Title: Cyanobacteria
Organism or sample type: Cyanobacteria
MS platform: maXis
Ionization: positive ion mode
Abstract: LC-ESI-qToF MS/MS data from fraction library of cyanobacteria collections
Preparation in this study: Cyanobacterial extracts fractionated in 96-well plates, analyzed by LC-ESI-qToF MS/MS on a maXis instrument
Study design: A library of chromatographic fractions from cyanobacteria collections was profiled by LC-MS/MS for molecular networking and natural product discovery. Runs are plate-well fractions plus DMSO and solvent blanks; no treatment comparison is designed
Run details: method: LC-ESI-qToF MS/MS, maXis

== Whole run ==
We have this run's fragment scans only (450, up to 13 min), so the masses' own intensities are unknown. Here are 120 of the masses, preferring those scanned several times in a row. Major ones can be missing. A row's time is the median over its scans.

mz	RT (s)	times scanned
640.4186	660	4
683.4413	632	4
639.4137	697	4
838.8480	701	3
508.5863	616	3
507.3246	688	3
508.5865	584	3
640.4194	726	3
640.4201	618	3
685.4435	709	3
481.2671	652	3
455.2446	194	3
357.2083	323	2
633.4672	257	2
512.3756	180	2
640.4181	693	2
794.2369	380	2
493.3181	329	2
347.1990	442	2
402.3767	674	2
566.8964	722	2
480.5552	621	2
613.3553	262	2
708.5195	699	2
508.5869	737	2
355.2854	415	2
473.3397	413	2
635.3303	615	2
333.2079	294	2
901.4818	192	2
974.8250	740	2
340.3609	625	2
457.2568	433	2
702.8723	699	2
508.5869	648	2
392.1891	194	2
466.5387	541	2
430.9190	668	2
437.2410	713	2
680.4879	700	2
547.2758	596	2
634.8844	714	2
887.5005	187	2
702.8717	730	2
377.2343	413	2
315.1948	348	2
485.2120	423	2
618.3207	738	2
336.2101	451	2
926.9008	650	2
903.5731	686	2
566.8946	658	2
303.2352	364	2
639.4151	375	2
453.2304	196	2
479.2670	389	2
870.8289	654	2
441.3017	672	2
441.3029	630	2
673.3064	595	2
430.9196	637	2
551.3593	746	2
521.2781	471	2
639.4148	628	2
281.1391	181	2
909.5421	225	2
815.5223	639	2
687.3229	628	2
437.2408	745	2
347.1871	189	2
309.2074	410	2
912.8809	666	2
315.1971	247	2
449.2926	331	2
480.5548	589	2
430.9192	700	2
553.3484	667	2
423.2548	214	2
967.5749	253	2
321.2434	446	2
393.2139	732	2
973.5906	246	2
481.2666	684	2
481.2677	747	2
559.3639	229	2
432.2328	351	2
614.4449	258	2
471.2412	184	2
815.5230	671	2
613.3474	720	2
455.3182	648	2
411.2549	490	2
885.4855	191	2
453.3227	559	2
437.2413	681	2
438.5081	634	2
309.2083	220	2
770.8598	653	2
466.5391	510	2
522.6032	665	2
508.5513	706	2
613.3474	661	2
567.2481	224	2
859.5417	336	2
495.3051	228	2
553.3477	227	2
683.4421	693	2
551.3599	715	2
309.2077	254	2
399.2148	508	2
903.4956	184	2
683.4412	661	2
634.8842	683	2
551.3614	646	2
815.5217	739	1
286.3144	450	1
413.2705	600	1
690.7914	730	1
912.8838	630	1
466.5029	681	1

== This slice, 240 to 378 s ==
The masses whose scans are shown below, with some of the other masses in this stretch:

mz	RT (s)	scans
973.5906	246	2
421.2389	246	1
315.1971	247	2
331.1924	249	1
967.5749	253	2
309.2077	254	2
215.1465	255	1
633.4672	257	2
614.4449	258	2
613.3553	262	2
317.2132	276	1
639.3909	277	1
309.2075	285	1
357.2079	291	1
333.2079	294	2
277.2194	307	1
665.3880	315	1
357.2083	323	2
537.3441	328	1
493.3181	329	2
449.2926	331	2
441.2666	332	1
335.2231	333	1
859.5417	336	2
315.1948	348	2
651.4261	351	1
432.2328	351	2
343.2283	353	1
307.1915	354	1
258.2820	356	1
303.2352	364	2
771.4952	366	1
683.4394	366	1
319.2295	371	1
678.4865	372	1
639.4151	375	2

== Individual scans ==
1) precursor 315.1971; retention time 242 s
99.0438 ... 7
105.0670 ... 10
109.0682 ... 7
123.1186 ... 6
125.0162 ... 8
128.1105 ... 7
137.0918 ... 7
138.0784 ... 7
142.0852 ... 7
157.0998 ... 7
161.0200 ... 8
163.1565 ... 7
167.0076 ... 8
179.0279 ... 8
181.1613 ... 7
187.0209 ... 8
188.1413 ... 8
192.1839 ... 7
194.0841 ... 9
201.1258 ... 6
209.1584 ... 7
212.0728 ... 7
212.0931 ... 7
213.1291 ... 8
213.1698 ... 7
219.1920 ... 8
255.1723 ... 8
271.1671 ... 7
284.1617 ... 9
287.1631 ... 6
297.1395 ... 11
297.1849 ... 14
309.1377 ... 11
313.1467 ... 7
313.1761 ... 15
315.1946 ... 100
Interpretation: Ion formula probably C20H27O3+.

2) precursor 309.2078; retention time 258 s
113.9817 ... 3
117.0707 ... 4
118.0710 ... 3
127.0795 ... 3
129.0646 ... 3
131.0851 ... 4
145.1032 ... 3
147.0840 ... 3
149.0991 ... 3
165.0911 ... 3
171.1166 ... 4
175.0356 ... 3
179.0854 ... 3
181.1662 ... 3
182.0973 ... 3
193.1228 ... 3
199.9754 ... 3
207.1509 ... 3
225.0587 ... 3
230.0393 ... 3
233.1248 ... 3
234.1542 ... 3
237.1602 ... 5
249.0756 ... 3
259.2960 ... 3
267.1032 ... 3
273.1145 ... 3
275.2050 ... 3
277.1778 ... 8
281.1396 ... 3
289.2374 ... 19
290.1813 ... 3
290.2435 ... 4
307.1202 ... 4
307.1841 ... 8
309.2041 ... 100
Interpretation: Ion formula probably C18H29O4+. A better scan would help confirm this.

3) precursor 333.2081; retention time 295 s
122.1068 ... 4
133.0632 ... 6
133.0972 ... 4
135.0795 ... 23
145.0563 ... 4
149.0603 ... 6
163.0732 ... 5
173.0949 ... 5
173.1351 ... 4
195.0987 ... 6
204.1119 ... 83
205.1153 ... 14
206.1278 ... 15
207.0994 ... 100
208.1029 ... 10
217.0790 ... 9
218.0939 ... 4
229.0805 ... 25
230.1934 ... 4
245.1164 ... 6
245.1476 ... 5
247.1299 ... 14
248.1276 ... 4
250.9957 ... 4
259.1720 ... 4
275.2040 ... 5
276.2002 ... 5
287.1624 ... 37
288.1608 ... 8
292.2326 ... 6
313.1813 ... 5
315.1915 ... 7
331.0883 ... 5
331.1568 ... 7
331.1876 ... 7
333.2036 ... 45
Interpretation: Ion formula probably C20H29O4+.
Fragment ions: m/z 333.2036 C20H29O4+ precursor; m/z 287.1624 C18H23O3+ (C2H6O lost); m/z 259.1720 C17H23O2+ (C3H6O2 lost); m/z 247.1299 C15H19O3+ (C5H10O lost); m/z 245.1164 C15H17O3+ (C5H12O lost); m/z 207.0994 C12H15O3+; m/z 173.0949 C12H13O+; m/z 149.0603 C9H9O2+; m/z 135.0795 C9H11O+; m/z 133.0632 C9H9O+
Chance of each structure for C20H28O4 [M+H]+: Cannabichromanon, CCCCCc1cc(O)c2c(c1)OC(C)(C)C(CCC(C)=O)C2=O 38%; something else 62%

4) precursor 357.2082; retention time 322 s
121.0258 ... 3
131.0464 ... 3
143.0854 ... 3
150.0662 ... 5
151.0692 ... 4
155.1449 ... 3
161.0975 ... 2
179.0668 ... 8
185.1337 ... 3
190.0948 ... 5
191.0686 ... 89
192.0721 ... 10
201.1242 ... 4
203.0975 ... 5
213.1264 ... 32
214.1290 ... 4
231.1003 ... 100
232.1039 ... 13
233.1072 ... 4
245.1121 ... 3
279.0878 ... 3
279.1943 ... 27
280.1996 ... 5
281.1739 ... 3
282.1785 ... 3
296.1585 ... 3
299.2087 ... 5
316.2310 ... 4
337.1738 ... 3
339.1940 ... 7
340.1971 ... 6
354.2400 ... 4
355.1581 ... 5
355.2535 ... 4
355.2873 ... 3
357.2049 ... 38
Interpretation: Ion formula probably C20H30NaO4+. A better scan would help confirm this.
Fragment ions: m/z 357.2049 C20H30NaO4+ precursor; m/z 339.1940 C20H28NaO3+ (H2O lost); m/z 179.0668 C8H12NaO3+

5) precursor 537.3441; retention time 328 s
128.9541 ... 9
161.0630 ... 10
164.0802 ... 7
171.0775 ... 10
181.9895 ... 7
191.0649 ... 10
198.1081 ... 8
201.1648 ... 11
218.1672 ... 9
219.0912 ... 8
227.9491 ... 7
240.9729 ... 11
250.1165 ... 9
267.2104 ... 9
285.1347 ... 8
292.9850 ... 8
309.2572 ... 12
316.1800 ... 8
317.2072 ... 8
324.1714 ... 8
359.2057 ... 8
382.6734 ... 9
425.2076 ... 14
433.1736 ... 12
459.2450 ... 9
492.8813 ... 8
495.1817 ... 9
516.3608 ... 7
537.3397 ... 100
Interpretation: Ion formula probably C28H50NaO8+. A better scan would help confirm this.

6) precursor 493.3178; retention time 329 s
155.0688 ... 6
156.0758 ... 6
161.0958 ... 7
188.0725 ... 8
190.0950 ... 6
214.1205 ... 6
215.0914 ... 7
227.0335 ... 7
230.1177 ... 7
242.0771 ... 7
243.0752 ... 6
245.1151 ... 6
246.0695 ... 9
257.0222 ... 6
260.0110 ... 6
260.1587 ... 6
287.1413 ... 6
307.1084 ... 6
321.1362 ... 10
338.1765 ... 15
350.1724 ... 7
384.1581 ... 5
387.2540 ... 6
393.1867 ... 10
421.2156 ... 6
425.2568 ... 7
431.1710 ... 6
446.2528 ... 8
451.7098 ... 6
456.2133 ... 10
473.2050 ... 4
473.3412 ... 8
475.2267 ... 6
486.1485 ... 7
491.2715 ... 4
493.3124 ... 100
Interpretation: Ion formula probably C26H46NaO7+. Another ion of the same compound would help confirm this.

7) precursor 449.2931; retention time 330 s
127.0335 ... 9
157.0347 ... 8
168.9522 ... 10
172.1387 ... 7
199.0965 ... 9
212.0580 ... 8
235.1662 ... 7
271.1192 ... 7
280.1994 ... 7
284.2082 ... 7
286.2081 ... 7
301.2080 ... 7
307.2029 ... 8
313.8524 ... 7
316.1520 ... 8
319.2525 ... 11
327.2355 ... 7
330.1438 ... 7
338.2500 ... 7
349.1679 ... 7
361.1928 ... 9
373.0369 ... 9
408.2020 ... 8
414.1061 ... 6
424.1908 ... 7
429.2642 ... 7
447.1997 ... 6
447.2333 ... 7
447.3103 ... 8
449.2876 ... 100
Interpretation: Ion formula probably C24H42NaO6+. Another ion of the same compound would help confirm this.

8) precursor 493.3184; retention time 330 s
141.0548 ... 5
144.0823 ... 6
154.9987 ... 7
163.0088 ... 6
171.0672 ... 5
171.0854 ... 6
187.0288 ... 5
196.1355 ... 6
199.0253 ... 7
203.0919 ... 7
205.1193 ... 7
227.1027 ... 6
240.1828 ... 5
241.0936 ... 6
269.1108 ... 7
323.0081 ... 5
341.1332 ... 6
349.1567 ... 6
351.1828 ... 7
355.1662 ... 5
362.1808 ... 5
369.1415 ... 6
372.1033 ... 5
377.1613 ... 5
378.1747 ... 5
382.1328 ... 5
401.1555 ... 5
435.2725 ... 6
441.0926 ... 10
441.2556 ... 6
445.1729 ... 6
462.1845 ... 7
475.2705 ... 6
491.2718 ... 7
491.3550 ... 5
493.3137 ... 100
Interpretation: Ion formula probably C26H46NaO7+. Another ion of the same compound would help confirm this.

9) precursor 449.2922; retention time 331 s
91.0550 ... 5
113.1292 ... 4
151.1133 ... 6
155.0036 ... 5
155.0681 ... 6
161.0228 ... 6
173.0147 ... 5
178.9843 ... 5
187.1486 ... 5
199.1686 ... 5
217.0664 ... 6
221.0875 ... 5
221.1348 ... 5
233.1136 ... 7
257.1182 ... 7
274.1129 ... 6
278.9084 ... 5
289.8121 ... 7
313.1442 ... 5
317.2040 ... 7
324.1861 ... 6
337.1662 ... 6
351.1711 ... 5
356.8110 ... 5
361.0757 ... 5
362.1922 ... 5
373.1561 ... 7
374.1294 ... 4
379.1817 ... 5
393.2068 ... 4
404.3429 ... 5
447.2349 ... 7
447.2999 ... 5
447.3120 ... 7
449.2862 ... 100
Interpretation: Ion formula probably C24H42NaO6+. Another ion of the same compound would help confirm this.

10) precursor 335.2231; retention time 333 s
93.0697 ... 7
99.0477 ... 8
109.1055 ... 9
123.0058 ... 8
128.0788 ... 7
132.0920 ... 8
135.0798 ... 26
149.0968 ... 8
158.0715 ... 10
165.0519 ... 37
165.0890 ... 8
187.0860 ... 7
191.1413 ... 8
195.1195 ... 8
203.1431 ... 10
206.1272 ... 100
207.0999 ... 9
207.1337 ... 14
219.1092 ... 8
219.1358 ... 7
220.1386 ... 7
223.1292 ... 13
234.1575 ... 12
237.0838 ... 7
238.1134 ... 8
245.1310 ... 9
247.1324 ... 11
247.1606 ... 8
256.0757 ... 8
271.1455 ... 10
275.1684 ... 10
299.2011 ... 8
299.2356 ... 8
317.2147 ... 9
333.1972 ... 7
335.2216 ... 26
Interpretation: Ion formula probably C20H31O4+. A better scan would help confirm this. Much of the strong signal is not assigned to this ion.

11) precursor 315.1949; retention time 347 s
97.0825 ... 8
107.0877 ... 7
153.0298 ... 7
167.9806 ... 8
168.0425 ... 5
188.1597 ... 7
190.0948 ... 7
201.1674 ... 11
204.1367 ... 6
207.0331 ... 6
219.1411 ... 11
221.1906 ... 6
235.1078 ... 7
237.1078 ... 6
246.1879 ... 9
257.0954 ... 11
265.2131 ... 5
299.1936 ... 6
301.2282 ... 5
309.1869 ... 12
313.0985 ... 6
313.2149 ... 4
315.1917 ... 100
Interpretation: Ion formula probably C20H27O3+. A better scan would help confirm this.

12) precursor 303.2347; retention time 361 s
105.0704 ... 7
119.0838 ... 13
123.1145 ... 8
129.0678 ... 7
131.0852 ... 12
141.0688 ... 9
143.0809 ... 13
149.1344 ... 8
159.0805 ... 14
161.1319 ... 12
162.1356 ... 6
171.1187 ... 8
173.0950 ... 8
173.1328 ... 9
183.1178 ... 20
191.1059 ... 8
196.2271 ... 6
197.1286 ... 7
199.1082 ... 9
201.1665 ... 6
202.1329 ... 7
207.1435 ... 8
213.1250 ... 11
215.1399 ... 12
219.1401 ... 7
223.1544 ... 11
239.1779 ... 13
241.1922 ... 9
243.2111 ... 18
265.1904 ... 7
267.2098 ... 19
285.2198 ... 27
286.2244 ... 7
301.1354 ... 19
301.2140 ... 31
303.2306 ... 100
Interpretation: Ion formula probably C20H31O2+.

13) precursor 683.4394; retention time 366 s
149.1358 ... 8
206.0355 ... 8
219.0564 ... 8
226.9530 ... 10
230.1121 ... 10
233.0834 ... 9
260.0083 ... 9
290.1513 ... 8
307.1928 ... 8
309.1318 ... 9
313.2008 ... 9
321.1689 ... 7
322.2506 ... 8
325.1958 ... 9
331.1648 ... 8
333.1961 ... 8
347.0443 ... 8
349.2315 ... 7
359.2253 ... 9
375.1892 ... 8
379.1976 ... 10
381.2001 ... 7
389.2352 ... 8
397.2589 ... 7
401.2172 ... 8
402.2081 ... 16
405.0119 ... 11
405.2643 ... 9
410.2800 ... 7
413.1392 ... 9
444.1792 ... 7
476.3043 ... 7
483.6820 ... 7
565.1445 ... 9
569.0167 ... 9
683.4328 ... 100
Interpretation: Ion formula probably C35H64NaO11+. Another ion of the same compound would help confirm this.
Fragment ions: m/z 683.4328 C35H64NaO11+ precursor; m/z 413.1392 C17H26NaO10+; m/z 405.2643 C22H38NaO5+; m/z 359.2253 C22H31O4+; m/z 349.2315 C19H34NaO4+; m/z 307.1928 C18H27O4+; m/z 233.0834 C13H13O4+

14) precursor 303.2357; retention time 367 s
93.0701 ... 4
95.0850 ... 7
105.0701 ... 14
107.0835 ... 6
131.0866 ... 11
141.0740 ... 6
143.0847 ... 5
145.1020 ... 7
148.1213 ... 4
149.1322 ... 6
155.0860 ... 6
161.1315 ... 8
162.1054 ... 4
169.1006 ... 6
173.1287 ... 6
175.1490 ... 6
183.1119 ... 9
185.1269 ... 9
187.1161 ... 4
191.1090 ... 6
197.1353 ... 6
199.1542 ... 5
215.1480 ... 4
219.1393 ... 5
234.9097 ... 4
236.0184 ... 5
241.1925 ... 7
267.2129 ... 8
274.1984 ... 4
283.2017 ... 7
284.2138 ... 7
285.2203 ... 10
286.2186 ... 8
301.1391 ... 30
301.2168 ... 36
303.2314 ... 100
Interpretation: Ion formula probably C20H31O2+. A better scan would help confirm this.

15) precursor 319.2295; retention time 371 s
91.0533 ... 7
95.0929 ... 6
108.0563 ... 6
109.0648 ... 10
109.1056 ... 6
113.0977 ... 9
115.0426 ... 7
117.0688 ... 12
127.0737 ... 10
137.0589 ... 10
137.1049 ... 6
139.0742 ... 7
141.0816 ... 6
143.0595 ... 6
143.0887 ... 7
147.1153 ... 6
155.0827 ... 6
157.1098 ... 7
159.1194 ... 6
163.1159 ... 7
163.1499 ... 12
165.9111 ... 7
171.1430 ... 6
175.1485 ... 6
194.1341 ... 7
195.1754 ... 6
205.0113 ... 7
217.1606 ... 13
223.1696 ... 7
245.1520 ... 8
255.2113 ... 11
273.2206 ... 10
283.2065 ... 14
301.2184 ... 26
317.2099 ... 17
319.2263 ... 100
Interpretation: Ion formula C20H31O3+; adduct and structure open.
Fragment ions: m/z 319.2263 C20H31O3+ precursor; m/z 301.2184 C20H29O2+ (H2O lost); m/z 283.2065 C20H27O+ (2 H2O lost); m/z 273.2206 C19H29O+ (CH2O2 lost); m/z 255.2113 C19H27+ (CH2O2 + H2O lost); m/z 245.1520 C16H21O2+ (C4H10O lost); m/z 223.1696 C14H23O2+ (C6H8O lost); m/z 217.1606 C15H21O+; m/z 195.1754 C13H23O+; m/z 175.1485 C13H19+; m/z 163.1499 C12H19+; m/z 147.1153 C11H15+; m/z 139.0742 C8H11O2+; m/z 137.0589 C8H9O2+; m/z 127.0737 C7H11O2+; m/z 117.0688 C9H9+; m/z 113.0977 C7H13O+; m/z 109.0648 C7H9O+; m/z 91.0533 C7H7+

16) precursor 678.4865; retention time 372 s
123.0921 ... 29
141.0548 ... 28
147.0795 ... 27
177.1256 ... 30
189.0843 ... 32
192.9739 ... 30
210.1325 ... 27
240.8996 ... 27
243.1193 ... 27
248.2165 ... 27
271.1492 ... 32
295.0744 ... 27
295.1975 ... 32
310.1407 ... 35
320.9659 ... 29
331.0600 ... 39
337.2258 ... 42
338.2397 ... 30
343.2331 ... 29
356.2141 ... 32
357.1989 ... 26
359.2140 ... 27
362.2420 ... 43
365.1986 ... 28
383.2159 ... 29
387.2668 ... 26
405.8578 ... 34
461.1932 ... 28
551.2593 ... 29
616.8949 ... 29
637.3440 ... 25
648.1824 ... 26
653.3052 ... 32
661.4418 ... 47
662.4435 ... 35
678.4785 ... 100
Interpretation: Ion formula probably C35H68NO11+. A better scan would help confirm this.

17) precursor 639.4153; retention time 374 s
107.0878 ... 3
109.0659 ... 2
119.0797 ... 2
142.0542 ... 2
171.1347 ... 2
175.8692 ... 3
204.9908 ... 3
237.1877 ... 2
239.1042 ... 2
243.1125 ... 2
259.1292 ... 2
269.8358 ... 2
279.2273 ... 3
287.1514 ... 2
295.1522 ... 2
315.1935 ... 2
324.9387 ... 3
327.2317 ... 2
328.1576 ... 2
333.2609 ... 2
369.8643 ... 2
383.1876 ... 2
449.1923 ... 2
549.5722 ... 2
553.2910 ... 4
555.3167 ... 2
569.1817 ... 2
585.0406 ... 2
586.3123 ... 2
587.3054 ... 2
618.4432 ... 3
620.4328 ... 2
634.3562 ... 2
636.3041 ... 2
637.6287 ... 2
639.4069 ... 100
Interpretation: Ion formula probably C33H60NaO10+. Another ion of the same compound would help confirm this.

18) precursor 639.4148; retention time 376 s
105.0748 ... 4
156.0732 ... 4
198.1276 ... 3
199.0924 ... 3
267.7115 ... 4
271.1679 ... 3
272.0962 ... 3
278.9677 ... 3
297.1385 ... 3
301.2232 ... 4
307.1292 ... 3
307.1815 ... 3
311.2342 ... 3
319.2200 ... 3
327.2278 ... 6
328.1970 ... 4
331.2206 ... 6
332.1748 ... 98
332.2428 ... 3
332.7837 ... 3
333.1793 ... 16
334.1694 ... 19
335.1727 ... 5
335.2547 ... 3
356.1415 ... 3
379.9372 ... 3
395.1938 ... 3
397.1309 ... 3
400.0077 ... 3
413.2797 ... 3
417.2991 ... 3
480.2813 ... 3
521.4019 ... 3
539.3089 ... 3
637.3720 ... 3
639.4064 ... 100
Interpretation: [M+Na]+ of C33H60O10; a weak lead is Nonoxynol-9, CCCCCCCCCc1ccc(OCCOCCOCCOCCOCCOCCOCCOCCOCCO)cc1 or something close to it. Another ion of the same compound would help confirm this.
Fragment ions: m/z 639.4064 C33H60NaO10+ precursor; m/z 331.2206 C19H32NaO3+

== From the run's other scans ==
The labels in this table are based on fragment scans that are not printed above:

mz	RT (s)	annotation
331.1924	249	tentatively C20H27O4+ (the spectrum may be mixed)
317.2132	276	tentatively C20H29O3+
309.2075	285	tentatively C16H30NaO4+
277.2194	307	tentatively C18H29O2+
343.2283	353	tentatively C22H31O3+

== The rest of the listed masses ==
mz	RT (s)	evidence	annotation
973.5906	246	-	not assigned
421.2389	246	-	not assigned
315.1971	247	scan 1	tentatively C20H27O3+
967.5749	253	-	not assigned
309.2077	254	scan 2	tentatively C18H29O4+
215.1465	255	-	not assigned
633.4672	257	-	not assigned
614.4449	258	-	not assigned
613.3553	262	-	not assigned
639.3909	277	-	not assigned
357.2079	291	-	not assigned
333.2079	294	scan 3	tentatively C20H29O4+
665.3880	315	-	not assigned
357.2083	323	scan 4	tentatively C20H30NaO4+
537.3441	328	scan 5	tentatively C28H50NaO8+
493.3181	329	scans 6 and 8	tentatively C26H46NaO7+
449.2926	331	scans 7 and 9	tentatively C24H42NaO6+
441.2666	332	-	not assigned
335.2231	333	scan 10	tentatively C20H31O4+ (the spectrum may be mixed)
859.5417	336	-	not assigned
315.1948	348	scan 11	tentatively C20H27O3+
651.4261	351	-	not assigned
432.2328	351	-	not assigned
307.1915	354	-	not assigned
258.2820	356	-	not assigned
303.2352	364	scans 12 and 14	tentatively C20H31O2+
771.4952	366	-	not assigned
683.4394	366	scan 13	tentatively C35H64NaO11+
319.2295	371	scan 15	C20H31O3+
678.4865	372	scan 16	tentatively C35H68NO11+
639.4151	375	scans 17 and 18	tentatively Nonoxynol-9 or an isomer, C33H60O10 [M+Na]+, usually a lab contaminant